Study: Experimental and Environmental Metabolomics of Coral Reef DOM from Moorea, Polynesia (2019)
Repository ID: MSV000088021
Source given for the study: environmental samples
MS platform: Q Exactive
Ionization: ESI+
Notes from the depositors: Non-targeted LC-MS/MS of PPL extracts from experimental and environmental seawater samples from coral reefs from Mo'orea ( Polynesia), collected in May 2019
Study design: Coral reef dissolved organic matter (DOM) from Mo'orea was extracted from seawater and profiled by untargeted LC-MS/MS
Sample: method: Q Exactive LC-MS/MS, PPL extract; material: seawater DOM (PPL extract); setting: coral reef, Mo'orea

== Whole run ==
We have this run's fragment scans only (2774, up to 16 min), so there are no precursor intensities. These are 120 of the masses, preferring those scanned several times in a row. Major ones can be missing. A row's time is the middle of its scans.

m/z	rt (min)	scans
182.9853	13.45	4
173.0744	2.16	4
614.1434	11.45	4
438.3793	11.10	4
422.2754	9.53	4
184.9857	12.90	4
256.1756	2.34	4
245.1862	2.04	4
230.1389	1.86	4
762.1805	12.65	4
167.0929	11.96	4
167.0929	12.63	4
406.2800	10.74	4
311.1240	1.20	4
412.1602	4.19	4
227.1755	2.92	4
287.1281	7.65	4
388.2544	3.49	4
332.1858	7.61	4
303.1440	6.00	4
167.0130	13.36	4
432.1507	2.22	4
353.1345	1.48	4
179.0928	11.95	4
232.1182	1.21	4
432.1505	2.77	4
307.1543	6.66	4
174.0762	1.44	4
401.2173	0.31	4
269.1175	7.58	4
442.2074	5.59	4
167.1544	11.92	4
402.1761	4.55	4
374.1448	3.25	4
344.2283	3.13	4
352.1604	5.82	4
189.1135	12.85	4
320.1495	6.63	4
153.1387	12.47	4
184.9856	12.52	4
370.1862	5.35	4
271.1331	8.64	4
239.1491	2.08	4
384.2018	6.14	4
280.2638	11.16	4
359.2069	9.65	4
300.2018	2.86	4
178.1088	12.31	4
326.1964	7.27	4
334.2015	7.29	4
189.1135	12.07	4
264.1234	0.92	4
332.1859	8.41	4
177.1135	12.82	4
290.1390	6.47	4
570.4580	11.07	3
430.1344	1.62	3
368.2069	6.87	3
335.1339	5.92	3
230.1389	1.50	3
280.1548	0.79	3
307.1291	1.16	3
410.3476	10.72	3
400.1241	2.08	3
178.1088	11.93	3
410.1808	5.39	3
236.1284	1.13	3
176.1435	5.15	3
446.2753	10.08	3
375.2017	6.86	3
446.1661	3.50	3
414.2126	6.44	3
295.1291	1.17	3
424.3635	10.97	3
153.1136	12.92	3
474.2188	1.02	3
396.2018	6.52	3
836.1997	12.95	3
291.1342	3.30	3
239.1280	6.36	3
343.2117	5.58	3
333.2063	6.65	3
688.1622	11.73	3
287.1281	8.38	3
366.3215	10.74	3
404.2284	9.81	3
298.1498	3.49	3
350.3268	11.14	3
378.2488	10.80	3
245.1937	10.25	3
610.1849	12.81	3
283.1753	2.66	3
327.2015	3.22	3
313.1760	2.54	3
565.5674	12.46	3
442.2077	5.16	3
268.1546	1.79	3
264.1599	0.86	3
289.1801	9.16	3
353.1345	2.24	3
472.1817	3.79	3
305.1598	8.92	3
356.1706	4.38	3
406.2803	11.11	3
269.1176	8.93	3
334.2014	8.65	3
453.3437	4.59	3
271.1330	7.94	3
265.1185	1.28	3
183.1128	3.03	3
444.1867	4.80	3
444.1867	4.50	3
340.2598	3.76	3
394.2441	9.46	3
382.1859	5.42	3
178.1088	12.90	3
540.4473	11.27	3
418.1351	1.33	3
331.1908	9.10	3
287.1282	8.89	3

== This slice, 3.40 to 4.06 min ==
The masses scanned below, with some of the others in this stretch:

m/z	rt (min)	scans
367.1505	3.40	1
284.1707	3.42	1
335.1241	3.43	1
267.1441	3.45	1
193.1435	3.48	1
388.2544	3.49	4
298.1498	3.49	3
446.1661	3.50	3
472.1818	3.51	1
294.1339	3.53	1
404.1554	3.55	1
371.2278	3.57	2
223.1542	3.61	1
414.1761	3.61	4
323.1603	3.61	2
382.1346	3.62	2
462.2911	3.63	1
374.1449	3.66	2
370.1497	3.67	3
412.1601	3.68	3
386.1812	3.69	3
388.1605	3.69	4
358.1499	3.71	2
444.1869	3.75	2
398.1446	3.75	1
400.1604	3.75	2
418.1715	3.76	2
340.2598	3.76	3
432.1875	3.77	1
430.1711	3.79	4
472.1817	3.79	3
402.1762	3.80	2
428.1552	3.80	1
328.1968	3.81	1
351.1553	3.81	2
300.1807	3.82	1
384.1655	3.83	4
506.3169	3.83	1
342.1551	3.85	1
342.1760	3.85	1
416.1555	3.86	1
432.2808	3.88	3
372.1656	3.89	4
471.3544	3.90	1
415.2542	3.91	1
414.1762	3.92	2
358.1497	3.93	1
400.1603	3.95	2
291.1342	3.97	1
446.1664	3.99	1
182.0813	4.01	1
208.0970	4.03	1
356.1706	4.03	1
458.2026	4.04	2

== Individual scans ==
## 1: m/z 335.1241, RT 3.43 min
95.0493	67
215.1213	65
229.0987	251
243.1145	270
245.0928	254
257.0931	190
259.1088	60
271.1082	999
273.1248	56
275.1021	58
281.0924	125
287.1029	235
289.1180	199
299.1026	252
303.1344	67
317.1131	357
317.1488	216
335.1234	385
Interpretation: Ion formula C16H19N2O6+; adduct and structure open.
Assigned peaks:
95.0493: C6H7O+
245.0928: C13H13N2O3+ (C3H6O3 lost)
257.0931: C14H13N2O3+ (C2H6O3 lost)
259.1088: C14H15N2O3+ (C2H4O3 lost)
271.1082: C15H15N2O3+ (CH2O2 + H2O lost)
275.1021: C14H15N2O4+ (C2H4O2 lost)
281.0924: C16H13N2O3+ (3 H2O lost)
287.1029: C15H15N2O4+ (CH4O2 lost)
289.1180: C15H17N2O4+ (CH2O2 lost)
299.1026: C16H15N2O4+ (2 H2O lost)
317.1131: C16H17N2O5+ (H2O lost)
335.1234: C16H19N2O6+ (precursor)

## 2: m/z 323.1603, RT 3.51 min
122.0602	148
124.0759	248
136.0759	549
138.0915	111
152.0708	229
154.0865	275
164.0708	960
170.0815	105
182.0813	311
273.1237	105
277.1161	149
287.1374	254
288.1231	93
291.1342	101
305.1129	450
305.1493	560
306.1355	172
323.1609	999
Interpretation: Ion formula C16H23N2O5+; adduct and structure open.
Assigned peaks:
122.0602: C7H8NO+
124.0759: C7H10NO+ (C9H13NO4 lost)
136.0759: C8H10NO+ (C8H13NO4 lost)
138.0915: C8H12NO+ (C8H11NO4 lost)
152.0708: C8H10NO2+ (C8H13NO3 lost)
154.0865: C8H12NO2+ (C8H11NO3 lost)
164.0708: C9H10NO2+ (C7H13NO3 lost)
170.0815: C8H12NO3+ (C8H11NO2 lost)
182.0813: C9H12NO3+ (C7H11NO2 lost)
273.1237: C15H17N2O3+
288.1231: C16H18NO4+ (H2O + NH3 lost)
291.1342: C15H19N2O4+ (CH4O lost)
305.1493: C16H21N2O4+ (H2O lost)
323.1609: C16H23N2O5+ (precursor)

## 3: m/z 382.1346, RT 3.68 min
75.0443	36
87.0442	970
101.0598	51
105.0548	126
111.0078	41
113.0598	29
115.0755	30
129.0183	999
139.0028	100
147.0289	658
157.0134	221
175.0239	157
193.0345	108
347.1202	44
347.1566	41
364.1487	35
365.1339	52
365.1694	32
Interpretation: Ion C14H24NO11+, likely [M+NH4]+ of C14H20O11; structure open.
Assigned peaks:
87.0442: C4H7O2+
101.0598: C5H9O2+
105.0548: C4H9O3+
111.0078: C5H3O3+
129.0183: C5H5O4+
147.0289: C5H7O5+
157.0134: C6H5O5+
175.0239: C6H7O6+
193.0345: C6H9O7+ (C8H15NO4 lost)

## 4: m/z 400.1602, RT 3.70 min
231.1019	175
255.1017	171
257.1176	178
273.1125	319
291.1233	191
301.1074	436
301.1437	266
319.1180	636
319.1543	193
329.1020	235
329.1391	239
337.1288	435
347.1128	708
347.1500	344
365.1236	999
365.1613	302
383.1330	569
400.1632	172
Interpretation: Ion formula C18H26NO9+; adduct and structure open.
Assigned peaks:
231.1019: C14H15O3+ (C4H11NO6 lost)
255.1017: C16H15O3+
257.1176: C16H17O3+
273.1125: C16H17O4+
291.1233: C16H19O5+ (C2H7NO4 lost)
301.1074: C17H17O5+
319.1180: C17H19O6+
329.1020: C18H17O6+
337.1288: C17H21O7+ (CH5NO2 lost)
347.1128: C18H19O7+ (2 H2O + NH3 lost)
365.1236: C18H21O8+ (H2O + NH3 lost)
383.1330: C18H23O9+ (NH3 lost)
400.1632: C18H26NO9+ (precursor)

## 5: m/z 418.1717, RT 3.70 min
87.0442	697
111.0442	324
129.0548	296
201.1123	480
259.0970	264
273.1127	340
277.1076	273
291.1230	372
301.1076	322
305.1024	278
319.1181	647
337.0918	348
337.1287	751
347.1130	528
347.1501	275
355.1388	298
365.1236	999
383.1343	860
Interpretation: Ion C18H28NO10+, likely [M+NH4]+ of C18H24O10; structure open.
Assigned peaks:
87.0442: C4H7O2+
111.0442: C6H7O2+
129.0548: C6H9O3+
201.1123: C10H17O4+
259.0970: C15H15O4+
273.1127: C16H17O4+
277.1076: C15H17O5+
291.1230: C16H19O5+
301.1076: C17H17O5+
305.1024: C16H17O6+
319.1181: C17H19O6+
337.0918: C16H17O8+
337.1287: C17H21O7+
347.1130: C18H19O7+
355.1388: C17H23O8+ (CH5NO2 lost)
365.1236: C18H21O8+ (2 H2O + NH3 lost)
383.1343: C18H23O9+ (H2O + NH3 lost)

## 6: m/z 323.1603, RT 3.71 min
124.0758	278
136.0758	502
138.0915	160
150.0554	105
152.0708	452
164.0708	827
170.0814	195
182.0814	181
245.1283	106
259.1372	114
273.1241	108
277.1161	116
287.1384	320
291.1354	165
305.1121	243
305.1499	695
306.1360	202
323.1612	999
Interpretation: Ion formula probably C16H23N2O5+.
Assigned peaks:
124.0758: C7H10NO+ (C9H13NO4 lost)
136.0758: C8H10NO+ (C8H13NO4 lost)
138.0915: C8H12NO+ (C8H11NO4 lost)
150.0554: C8H8NO2+ (C8H15NO3 lost)
152.0708: C8H10NO2+ (C8H13NO3 lost)
164.0708: C9H10NO2+ (C7H13NO3 lost)
170.0814: C8H12NO3+ (C8H11NO2 lost)
182.0814: C9H12NO3+ (C7H11NO2 lost)
245.1283: C14H17N2O2+ (C2H6O3 lost)
273.1241: C15H17N2O3+
287.1384: C16H19N2O3+ (2 H2O lost)
305.1499: C16H21N2O4+ (H2O lost)
323.1612: C16H23N2O5+ (precursor)

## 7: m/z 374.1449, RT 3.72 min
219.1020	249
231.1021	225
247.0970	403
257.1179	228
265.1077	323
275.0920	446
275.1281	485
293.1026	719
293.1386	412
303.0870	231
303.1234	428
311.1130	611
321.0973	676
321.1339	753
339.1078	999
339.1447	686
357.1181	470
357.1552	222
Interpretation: Ion C16H24NO9+, likely [M+NH4]+ of C16H20O9; structure open.
Assigned peaks:
219.1020: C13H15O3+ (C3H9NO6 lost)
231.1021: C14H15O3+
247.0970: C14H15O4+
265.1077: C14H17O5+ (C2H7NO4 lost)
275.0920: C15H15O5+
293.1026: C15H17O6+
303.0870: C16H15O6+
311.1130: C15H19O7+ (CH5NO2 lost)
321.0973: C16H17O7+ (2 H2O + NH3 lost)
339.1078: C16H19O8+ (H2O + NH3 lost)
357.1181: C16H21O9+ (NH3 lost)

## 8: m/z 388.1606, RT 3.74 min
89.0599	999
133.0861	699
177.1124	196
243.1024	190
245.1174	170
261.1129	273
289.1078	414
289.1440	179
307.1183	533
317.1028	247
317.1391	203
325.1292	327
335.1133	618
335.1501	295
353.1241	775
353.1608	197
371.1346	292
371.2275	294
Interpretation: Ion C17H26NO9+, likely [M+NH4]+ of C17H22O9; structure open.
Assigned peaks:
89.0599: C4H9O2+
133.0861: C6H13O3+
177.1124: C8H17O4+
243.1024: C15H15O3+
245.1174: C15H17O3+
261.1129: C15H17O4+
289.1078: C16H17O5+
307.1183: C16H19O6+
317.1028: C17H17O6+
325.1292: C16H21O7+ (CH5NO2 lost)
335.1133: C17H19O7+ (2 H2O + NH3 lost)
353.1241: C17H21O8+ (H2O + NH3 lost)
371.1346: C17H23O9+ (NH3 lost)

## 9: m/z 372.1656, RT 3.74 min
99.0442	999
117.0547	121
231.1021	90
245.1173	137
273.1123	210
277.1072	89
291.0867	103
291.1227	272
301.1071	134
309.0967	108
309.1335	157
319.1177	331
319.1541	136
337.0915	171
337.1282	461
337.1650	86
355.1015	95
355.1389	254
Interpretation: Ion formula C17H26NO8+; adduct and structure open.
Assigned peaks:
99.0442: C5H7O2+
117.0547: C5H9O3+
231.1021: C14H15O3+
245.1173: C15H17O3+
273.1123: C16H17O4+
277.1072: C15H17O5+
291.0867: C15H15O6+
291.1227: C16H19O5+
301.1071: C17H17O5+
309.0967: C15H17O7+
309.1335: C16H21O6+ (CH5NO2 lost)
319.1177: C17H19O6+ (2 H2O + NH3 lost)
337.1282: C17H21O7+ (H2O + NH3 lost)
355.1389: C17H23O8+ (NH3 lost)

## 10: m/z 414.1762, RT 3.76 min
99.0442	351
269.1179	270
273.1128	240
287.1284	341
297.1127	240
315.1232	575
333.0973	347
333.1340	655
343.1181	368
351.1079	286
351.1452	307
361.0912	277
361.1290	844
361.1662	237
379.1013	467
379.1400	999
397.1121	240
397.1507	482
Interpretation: Ion C19H28NO9+, likely [M+NH4]+ of C19H24O9; structure open.
Assigned peaks:
99.0442: C5H7O2+
269.1179: C17H17O3+
273.1128: C16H17O4+
287.1284: C17H19O4+
297.1127: C18H17O4+
315.1232: C18H19O5+
333.0973: C17H17O7+
333.1340: C18H21O6+
343.1181: C19H19O6+
351.1079: C17H19O8+
351.1452: C18H23O7+ (CH5NO2 lost)
361.1290: C19H21O7+ (2 H2O + NH3 lost)
379.1400: C19H23O8+ (H2O + NH3 lost)
397.1507: C19H25O9+ (NH3 lost)

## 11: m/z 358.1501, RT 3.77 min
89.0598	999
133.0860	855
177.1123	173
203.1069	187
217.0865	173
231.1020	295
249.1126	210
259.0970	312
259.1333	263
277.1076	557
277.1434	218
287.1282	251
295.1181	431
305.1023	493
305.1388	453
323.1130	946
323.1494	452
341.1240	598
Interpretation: Ion C16H24NO8+, likely [M+NH4]+ of C16H20O8; structure open.
Assigned peaks:
89.0598: C4H9O2+
133.0860: C6H13O3+
177.1123: C8H17O4+ (C8H7NO4 lost)
203.1069: C13H15O2+ (C3H9NO6 lost)
217.0865: C13H13O3+
231.1020: C14H15O3+
249.1126: C14H17O4+ (C2H7NO4 lost)
259.0970: C15H15O4+
277.1076: C15H17O5+
295.1181: C15H19O6+ (CH5NO2 lost)
305.1023: C16H17O6+ (2 H2O + NH3 lost)
323.1130: C16H19O7+ (H2O + NH3 lost)
341.1240: C16H21O8+ (NH3 lost)

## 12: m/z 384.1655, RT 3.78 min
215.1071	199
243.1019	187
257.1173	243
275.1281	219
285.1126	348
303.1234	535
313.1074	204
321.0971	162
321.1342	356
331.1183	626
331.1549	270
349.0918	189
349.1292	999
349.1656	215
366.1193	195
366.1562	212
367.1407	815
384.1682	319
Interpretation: Ion formula C18H26NO8+; adduct and structure open.
Assigned peaks:
215.1071: C14H15O2+ (C4H11NO6 lost)
243.1019: C15H15O3+
257.1173: C16H17O3+
275.1281: C16H19O4+ (C2H7NO4 lost)
285.1126: C17H17O4+
303.1234: C17H19O5+
313.1074: C18H17O5+
321.0971: C16H17O7+
321.1342: C17H21O6+ (CH5NO2 lost)
331.1183: C18H19O6+ (2 H2O + NH3 lost)
349.1292: C18H21O7+ (H2O + NH3 lost)
366.1562: C18H24NO7+ (H2O lost)
384.1682: C18H26NO8+ (precursor)

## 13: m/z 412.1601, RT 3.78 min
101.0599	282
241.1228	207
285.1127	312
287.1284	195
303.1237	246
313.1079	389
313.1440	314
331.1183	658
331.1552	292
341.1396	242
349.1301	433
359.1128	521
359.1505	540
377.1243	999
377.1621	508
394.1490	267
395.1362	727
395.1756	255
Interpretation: Ion formula C19H26NO9+; adduct and structure open.
Assigned peaks:
101.0599: C5H9O2+
241.1228: C16H17O2+ (C3H9NO7 lost)
285.1127: C17H17O4+
287.1284: C17H19O4+ (C2H7NO5 lost)
303.1237: C17H19O5+ (C2H7NO4 lost)
313.1079: C18H17O5+
331.1183: C18H19O6+
359.1128: C19H19O7+ (2 H2O + NH3 lost)
377.1243: C19H21O8+ (H2O + NH3 lost)
394.1490: C19H24NO8+ (H2O lost)

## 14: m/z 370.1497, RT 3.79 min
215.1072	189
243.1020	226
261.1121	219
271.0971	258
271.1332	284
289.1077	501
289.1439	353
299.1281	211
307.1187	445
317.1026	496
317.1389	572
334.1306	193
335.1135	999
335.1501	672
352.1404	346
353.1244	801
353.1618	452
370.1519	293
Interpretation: Ion formula C17H24NO8+; adduct and structure open.
Assigned peaks:
215.1072: C14H15O2+ (C3H9NO6 lost)
243.1020: C15H15O3+
261.1121: C15H17O4+ (C2H7NO4 lost)
271.0971: C16H15O4+
289.1077: C16H17O5+
307.1187: C16H19O6+ (CH5NO2 lost)
317.1026: C17H17O6+ (2 H2O + NH3 lost)
335.1135: C17H19O7+ (H2O + NH3 lost)
352.1404: C17H22NO7+ (H2O lost)
353.1244: C17H21O8+ (NH3 lost)
370.1519: C17H24NO8+ (precursor)

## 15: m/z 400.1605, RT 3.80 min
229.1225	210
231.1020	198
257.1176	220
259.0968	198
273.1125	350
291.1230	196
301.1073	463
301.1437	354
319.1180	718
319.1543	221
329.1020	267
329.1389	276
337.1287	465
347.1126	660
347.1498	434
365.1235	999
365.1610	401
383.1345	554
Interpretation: Ion C18H26NO9+, likely [M+NH4]+ of C18H22O9; structure open.
Assigned peaks:
229.1225: C15H17O2+ (C3H9NO7 lost)
231.1020: C14H15O3+ (C4H11NO6 lost)
257.1176: C16H17O3+
259.0968: C15H15O4+
273.1125: C16H17O4+
291.1230: C16H19O5+ (C2H7NO4 lost)
301.1073: C17H17O5+
319.1180: C17H19O6+
329.1020: C18H17O6+
337.1287: C17H21O7+ (CH5NO2 lost)
347.1126: C18H19O7+ (2 H2O + NH3 lost)
365.1235: C18H21O8+ (H2O + NH3 lost)
383.1345: C18H23O9+ (NH3 lost)

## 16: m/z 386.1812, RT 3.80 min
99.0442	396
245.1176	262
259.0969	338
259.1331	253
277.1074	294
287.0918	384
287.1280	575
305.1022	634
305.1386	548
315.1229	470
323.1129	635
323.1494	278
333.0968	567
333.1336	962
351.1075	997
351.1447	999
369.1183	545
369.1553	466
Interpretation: Ion C18H28NO8+, likely [M+NH4]+ of C18H24O8; structure open.
Assigned peaks:
99.0442: C5H7O2+
245.1176: C15H17O3+
259.0969: C15H15O4+
259.1331: C16H19O3+
277.1074: C15H17O5+
287.0918: C16H15O5+
287.1280: C17H19O4+
305.1022: C16H17O6+
305.1386: C17H21O5+
315.1229: C18H19O5+
323.1129: C16H19O7+
323.1494: C17H23O6+ (CH5NO2 lost)
333.1336: C18H21O6+ (2 H2O + NH3 lost)
351.1447: C18H23O7+ (H2O + NH3 lost)
369.1553: C18H25O8+ (NH3 lost)

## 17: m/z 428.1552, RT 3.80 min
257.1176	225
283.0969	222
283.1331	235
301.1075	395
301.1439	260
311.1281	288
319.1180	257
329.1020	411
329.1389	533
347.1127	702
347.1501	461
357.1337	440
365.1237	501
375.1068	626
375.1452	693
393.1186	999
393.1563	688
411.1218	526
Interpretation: Ion C19H26NO10+, likely [M+NH4]+ of C19H22O10; structure open.
Assigned peaks:
257.1176: C16H17O3+ (C3H9NO7 lost)
283.0969: C17H15O4+
283.1331: C18H19O3+
301.1075: C17H17O5+
301.1439: C18H21O4+ (CH5NO6 lost)
319.1180: C17H19O6+ (C2H7NO4 lost)
329.1020: C18H17O6+
347.1127: C18H19O7+
365.1237: C18H21O8+ (CH5NO2 lost)
375.1068: C19H19O8+ (2 H2O + NH3 lost)
393.1186: C19H21O9+ (H2O + NH3 lost)

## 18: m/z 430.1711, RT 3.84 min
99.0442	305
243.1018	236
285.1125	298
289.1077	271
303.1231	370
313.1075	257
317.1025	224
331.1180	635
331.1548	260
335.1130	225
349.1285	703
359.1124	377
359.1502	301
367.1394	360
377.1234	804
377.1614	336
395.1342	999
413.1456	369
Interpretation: Ion C19H28NO10+, likely [M+NH4]+ of C19H24O10; structure open.
Assigned peaks:
99.0442: C5H7O2+
285.1125: C17H17O4+
289.1077: C16H17O5+
303.1231: C17H19O5+
313.1075: C18H17O5+
317.1025: C17H17O6+
331.1180: C18H19O6+
335.1130: C17H19O7+
349.1285: C18H21O7+
359.1124: C19H19O7+
367.1394: C18H23O8+ (CH5NO2 lost)
377.1234: C19H21O8+ (2 H2O + NH3 lost)
395.1342: C19H23O9+ (H2O + NH3 lost)
413.1456: C19H25O10+ (NH3 lost)

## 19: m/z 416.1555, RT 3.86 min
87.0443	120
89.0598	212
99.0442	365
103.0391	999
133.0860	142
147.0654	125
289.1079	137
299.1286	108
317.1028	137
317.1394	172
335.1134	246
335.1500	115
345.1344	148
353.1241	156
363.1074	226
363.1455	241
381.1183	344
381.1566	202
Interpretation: Ion C18H26NO10+, likely [M+NH4]+ of C18H22O10; structure open.
Assigned peaks:
87.0443: C4H7O2+
89.0598: C4H9O2+
99.0442: C5H7O2+
103.0391: C4H7O3+
133.0860: C6H13O3+
147.0654: C6H11O4+
289.1079: C16H17O5+
317.1028: C17H17O6+
335.1134: C17H19O7+
353.1241: C17H21O8+ (CH5NO2 lost)
363.1074: C18H19O8+ (2 H2O + NH3 lost)
381.1183: C18H21O9+ (H2O + NH3 lost)

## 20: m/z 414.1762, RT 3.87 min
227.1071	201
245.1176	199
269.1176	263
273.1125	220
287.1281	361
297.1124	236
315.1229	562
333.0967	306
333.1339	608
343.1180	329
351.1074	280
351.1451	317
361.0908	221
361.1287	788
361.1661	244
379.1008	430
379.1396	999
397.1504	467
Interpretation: Ion C19H28NO9+, likely [M+NH4]+ of C19H24O9; structure open.
Assigned peaks:
227.1071: C15H15O2+
245.1176: C15H17O3+ (C4H11NO6 lost)
269.1176: C17H17O3+
273.1125: C16H17O4+
287.1281: C17H19O4+
297.1124: C18H17O4+
315.1229: C18H19O5+
333.0967: C17H17O7+
333.1339: C18H21O6+
343.1180: C19H19O6+
351.1074: C17H19O8+
351.1451: C18H23O7+ (CH5NO2 lost)
361.1287: C19H21O7+ (2 H2O + NH3 lost)
379.1396: C19H23O8+ (H2O + NH3 lost)
397.1504: C19H25O9+ (NH3 lost)

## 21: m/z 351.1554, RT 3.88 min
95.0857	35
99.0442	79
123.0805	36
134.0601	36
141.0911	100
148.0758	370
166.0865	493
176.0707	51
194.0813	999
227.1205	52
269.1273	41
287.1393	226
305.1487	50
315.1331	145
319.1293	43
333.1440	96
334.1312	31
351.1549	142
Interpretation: Ion C17H23N2O6+, likely [M+H]+ of C17H22N2O6; structure open.
Assigned peaks:
99.0442: C5H7O2+
141.0911: C8H13O2+
148.0758: C9H10NO+
166.0865: C9H12NO2+ (C8H11NO4 lost)
176.0707: C10H10NO2+ (C7H13NO4 lost)
194.0813: C10H12NO3+ (C7H11NO3 lost)
287.1393: C16H19N2O3+ (CH2O2 + H2O lost)
319.1293: C16H19N2O5+ (CH4O lost)
333.1440: C17H21N2O5+ (H2O lost)
351.1549: C17H23N2O6+ (precursor)

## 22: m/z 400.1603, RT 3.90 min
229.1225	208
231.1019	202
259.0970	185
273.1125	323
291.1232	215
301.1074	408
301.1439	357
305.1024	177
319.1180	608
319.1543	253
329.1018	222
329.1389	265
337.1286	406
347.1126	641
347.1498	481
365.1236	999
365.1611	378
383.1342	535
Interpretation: Ion C18H26NO9+, likely [M+NH4]+ of C18H22O9; structure open.
Assigned peaks:
229.1225: C15H17O2+ (C3H9NO7 lost)
231.1019: C14H15O3+ (C4H11NO6 lost)
259.0970: C15H15O4+
273.1125: C16H17O4+
291.1232: C16H19O5+ (C2H7NO4 lost)
301.1074: C17H17O5+
305.1024: C16H17O6+
319.1180: C17H19O6+
329.1018: C18H17O6+
337.1286: C17H21O7+ (CH5NO2 lost)
347.1126: C18H19O7+ (2 H2O + NH3 lost)
365.1236: C18H21O8+ (H2O + NH3 lost)
383.1342: C18H23O9+ (NH3 lost)

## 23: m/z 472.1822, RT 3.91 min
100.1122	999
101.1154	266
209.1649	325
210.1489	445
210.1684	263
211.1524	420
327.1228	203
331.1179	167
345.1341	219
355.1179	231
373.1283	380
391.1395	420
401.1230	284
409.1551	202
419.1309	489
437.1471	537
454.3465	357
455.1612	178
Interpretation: Ion formula C21H30NO11+; adduct and structure open.
Assigned peaks:
210.1489: C12H20NO2+
327.1228: C19H19O5+
331.1179: C18H19O6+
345.1341: C19H21O6+
355.1179: C20H19O6+
373.1283: C20H21O7+
391.1395: C20H23O8+
401.1230: C21H21O8+

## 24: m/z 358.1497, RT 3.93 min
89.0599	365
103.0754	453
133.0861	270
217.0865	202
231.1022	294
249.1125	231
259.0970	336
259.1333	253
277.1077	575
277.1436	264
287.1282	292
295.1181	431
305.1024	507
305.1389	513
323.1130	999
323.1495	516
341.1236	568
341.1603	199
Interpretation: Ion formula C16H24NO8+; adduct and structure open.
Assigned peaks:
89.0599: C4H9O2+
103.0754: C5H11O2+
133.0861: C6H13O3+
217.0865: C13H13O3+
231.1022: C14H15O3+
249.1125: C14H17O4+ (C2H7NO4 lost)
259.0970: C15H15O4+
277.1077: C15H17O5+
295.1181: C15H19O6+ (CH5NO2 lost)
305.1024: C16H17O6+ (2 H2O + NH3 lost)
323.1130: C16H19O7+ (H2O + NH3 lost)
341.1236: C16H21O8+ (NH3 lost)

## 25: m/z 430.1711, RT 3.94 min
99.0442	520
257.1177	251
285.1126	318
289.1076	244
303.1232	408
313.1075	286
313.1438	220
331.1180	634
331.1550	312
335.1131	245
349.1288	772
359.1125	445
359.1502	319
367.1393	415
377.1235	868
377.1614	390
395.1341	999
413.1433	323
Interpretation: Ion C19H28NO10+, likely [M+NH4]+ of C19H24O10; structure open.
Assigned peaks:
99.0442: C5H7O2+
257.1177: C16H17O3+
285.1126: C17H17O4+
289.1076: C16H17O5+
303.1232: C17H19O5+
313.1075: C18H17O5+
331.1180: C18H19O6+
335.1131: C17H19O7+
349.1288: C18H21O7+
359.1125: C19H19O7+
367.1393: C18H23O8+ (CH5NO2 lost)
377.1235: C19H21O8+ (2 H2O + NH3 lost)
395.1341: C19H23O9+ (H2O + NH3 lost)

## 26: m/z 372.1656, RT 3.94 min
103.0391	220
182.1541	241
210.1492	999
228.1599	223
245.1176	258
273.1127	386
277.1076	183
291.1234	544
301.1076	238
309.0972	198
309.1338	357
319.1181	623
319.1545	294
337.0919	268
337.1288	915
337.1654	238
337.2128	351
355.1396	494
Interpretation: Ion formula C17H26NO8+; adduct and structure open.
Assigned peaks:
103.0391: C4H7O3+
182.1541: C11H20NO+ (C6H6O7 lost)
210.1492: C12H20NO2+ (C5H6O6 lost)
228.1599: C12H22NO3+ (C5H4O5 lost)
245.1176: C15H17O3+
273.1127: C16H17O4+
277.1076: C15H17O5+
291.1234: C16H19O5+
301.1076: C17H17O5+
309.0972: C15H17O7+
309.1338: C16H21O6+ (CH5NO2 lost)
319.1181: C17H19O6+ (2 H2O + NH3 lost)
337.1288: C17H21O7+ (H2O + NH3 lost)
355.1396: C17H23O8+ (NH3 lost)

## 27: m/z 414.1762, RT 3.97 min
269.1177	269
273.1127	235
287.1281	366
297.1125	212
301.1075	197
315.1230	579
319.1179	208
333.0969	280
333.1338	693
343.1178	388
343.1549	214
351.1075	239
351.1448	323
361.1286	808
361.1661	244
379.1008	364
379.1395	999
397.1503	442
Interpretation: Ion C19H28NO9+, likely [M+NH4]+ of C19H24O9; structure open.
Assigned peaks:
269.1177: C17H17O3+
273.1127: C16H17O4+
287.1281: C17H19O4+
297.1125: C18H17O4+
301.1075: C17H17O5+
315.1230: C18H19O5+
319.1179: C17H19O6+
333.0969: C17H17O7+
333.1338: C18H21O6+
343.1178: C19H19O6+
351.1075: C17H19O8+
351.1448: C18H23O7+ (CH5NO2 lost)
361.1286: C19H21O7+ (2 H2O + NH3 lost)
379.1395: C19H23O8+ (H2O + NH3 lost)
397.1503: C19H25O9+ (NH3 lost)

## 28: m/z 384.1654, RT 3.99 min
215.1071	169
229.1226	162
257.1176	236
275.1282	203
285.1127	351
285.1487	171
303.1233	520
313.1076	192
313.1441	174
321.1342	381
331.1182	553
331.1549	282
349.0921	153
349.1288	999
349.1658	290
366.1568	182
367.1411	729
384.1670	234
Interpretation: Ion C18H26NO8+, likely [M+NH4]+ of C18H22O8; structure open.
Assigned peaks:
215.1071: C14H15O2+ (C4H11NO6 lost)
229.1226: C15H17O2+ (C3H9NO6 lost)
257.1176: C16H17O3+
275.1282: C16H19O4+ (C2H7NO4 lost)
285.1127: C17H17O4+
303.1233: C17H19O5+
313.1076: C18H17O5+
321.1342: C17H21O6+ (CH5NO2 lost)
331.1182: C18H19O6+ (2 H2O + NH3 lost)
349.1288: C18H21O7+ (H2O + NH3 lost)
384.1670: C18H26NO8+ (precursor)

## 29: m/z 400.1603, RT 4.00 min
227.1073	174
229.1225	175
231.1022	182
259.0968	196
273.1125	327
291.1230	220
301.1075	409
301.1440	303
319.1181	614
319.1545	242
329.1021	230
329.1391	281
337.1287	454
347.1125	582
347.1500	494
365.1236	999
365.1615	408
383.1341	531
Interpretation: Ion C18H26NO9+, likely [M+NH4]+ of C18H22O9; structure open.
Assigned peaks:
227.1073: C15H15O2+
229.1225: C15H17O2+ (C3H9NO7 lost)
231.1022: C14H15O3+ (C4H11NO6 lost)
259.0968: C15H15O4+
273.1125: C16H17O4+
291.1230: C16H19O5+ (C2H7NO4 lost)
301.1075: C17H17O5+
319.1181: C17H19O6+
329.1021: C18H17O6+
337.1287: C17H21O7+ (CH5NO2 lost)
347.1125: C18H19O7+ (2 H2O + NH3 lost)
365.1236: C18H21O8+ (H2O + NH3 lost)
383.1341: C18H23O9+ (NH3 lost)

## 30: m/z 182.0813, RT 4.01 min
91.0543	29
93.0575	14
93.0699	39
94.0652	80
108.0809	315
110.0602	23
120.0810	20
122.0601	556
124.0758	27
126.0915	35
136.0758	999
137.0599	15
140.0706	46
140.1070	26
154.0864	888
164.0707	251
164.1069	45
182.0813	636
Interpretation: Ion formula C9H12NO3+; adduct and structure open.
Assigned peaks:
94.0652: C6H8N+ (C3H4O3 lost)
108.0809: C7H10N+ (C2H2O3 lost)
122.0601: C7H8NO+ (C2H4O2 lost)
136.0758: C8H10NO+ (CH2O2 lost)
140.0706: C7H10NO2+ (C2H2O lost)
154.0864: C8H12NO2+ (CO lost)
164.0707: C9H10NO2+ (H2O lost)
182.0813: C9H12NO3+ (precursor)

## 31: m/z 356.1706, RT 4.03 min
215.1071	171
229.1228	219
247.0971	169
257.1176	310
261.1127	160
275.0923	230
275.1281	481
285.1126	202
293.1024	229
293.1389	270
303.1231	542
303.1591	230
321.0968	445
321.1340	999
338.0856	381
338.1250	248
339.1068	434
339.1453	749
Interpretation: Ion C17H26NO7+, likely [M+NH4]+ of C17H22O7; structure open.
Assigned peaks:
215.1071: C14H15O2+
229.1228: C15H17O2+
247.0971: C14H15O4+
257.1176: C16H17O3+
261.1127: C15H17O4+
275.0923: C15H15O5+
275.1281: C16H19O4+
285.1126: C17H17O4+
293.1024: C15H17O6+
293.1389: C16H21O5+ (CH5NO2 lost)
303.1231: C17H19O5+ (2 H2O + NH3 lost)
321.1340: C17H21O6+ (H2O + NH3 lost)

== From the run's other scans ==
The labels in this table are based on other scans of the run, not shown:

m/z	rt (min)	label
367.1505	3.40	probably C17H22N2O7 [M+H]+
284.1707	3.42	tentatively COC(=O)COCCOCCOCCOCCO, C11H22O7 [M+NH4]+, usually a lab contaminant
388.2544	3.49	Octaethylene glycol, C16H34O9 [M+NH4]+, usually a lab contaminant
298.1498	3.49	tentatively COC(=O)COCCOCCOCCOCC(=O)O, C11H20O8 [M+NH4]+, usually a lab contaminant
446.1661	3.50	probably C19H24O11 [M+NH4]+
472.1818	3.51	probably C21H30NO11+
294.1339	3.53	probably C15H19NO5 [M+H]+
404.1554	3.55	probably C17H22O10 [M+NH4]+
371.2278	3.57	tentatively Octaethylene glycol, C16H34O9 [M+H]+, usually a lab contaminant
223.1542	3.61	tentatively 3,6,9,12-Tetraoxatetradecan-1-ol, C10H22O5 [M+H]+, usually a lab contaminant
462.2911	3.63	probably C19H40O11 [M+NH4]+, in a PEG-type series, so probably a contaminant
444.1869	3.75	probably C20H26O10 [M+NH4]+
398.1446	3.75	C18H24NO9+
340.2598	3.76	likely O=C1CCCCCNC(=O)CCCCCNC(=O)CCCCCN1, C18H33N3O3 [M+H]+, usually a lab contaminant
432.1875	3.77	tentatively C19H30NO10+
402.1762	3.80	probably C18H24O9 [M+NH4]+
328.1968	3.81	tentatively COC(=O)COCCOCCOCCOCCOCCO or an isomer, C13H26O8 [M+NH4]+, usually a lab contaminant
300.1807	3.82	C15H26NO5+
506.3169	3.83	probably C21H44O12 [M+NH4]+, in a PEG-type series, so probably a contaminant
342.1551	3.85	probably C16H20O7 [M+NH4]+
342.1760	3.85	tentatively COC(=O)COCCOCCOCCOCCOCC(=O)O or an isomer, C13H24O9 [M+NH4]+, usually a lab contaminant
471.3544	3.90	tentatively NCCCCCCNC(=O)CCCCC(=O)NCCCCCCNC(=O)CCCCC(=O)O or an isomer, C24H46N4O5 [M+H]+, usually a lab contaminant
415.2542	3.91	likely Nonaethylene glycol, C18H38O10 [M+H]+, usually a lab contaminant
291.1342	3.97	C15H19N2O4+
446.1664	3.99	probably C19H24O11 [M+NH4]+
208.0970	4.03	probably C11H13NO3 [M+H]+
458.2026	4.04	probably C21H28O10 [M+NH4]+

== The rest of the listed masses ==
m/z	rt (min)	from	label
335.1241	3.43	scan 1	C16H19N2O6+
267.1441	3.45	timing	probably [M+H]+ of the molecule that gives 284.1707 (tentatively COC(=O)COCCOCCOCCOCCO), usually a lab contaminant
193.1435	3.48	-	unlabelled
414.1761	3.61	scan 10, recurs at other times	probably C19H24O9 [M+NH4]+ (perhaps background, or a peak's tail)
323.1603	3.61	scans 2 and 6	C16H23N2O5+
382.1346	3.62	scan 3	probably C14H20O11 [M+NH4]+
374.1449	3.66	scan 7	probably C16H20O9 [M+NH4]+
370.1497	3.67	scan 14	C17H24NO8+
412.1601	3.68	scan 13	C19H26NO9+
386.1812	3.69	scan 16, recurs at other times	probably C18H24O8 [M+NH4]+ (perhaps background, or a peak's tail)
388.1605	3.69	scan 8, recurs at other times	probably C17H22O9 [M+NH4]+ (perhaps background, or a peak's tail)
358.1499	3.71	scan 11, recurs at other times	probably C16H20O8 [M+NH4]+ (perhaps background, or a peak's tail)
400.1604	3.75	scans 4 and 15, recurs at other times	probably C18H22O9 [M+NH4]+ (perhaps background, or a peak's tail)
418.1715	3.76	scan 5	probably C18H24O10 [M+NH4]+
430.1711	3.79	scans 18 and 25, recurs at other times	probably C19H24O10 [M+NH4]+ (perhaps background, or a peak's tail)
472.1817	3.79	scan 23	C21H30NO11+
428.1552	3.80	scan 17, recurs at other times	probably C19H22O10 [M+NH4]+ (perhaps background, or a peak's tail)
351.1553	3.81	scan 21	probably C17H22N2O6 [M+H]+
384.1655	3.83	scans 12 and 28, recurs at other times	probably C18H22O8 [M+NH4]+ (perhaps background, or a peak's tail)
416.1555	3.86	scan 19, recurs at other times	probably C18H22O10 [M+NH4]+ (perhaps background, or a peak's tail)
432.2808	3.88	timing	probably [M+NH4]+ of the molecule that gives 415.2542 (likely Nonaethylene glycol), usually a lab contaminant
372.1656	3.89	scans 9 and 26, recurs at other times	C17H26NO8+ (perhaps background, or a peak's tail)
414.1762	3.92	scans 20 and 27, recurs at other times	probably C19H24O9 [M+NH4]+ (perhaps background, or a peak's tail)
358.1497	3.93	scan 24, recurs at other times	C16H24NO8+ (perhaps background, or a peak's tail)
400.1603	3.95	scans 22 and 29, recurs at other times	probably C18H22O9 [M+NH4]+ (perhaps background, or a peak's tail)
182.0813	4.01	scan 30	C9H12NO3+
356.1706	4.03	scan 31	probably C17H22O7 [M+NH4]+

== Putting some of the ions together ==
- At 3.42 min, 2 masses probably come from one molecule, tentatively COC(=O)COCCOCCOCCOCCO (C11H22O7), usually a lab contaminant: 284.1707 [M+NH4]+ and 267.1441 [M+H]+.
- At 3.91 min, 2 masses probably come from one molecule, likely Nonaethylene glycol (C18H38O10), usually a lab contaminant: 415.2542 [M+H]+ and 432.2808 [M+NH4]+.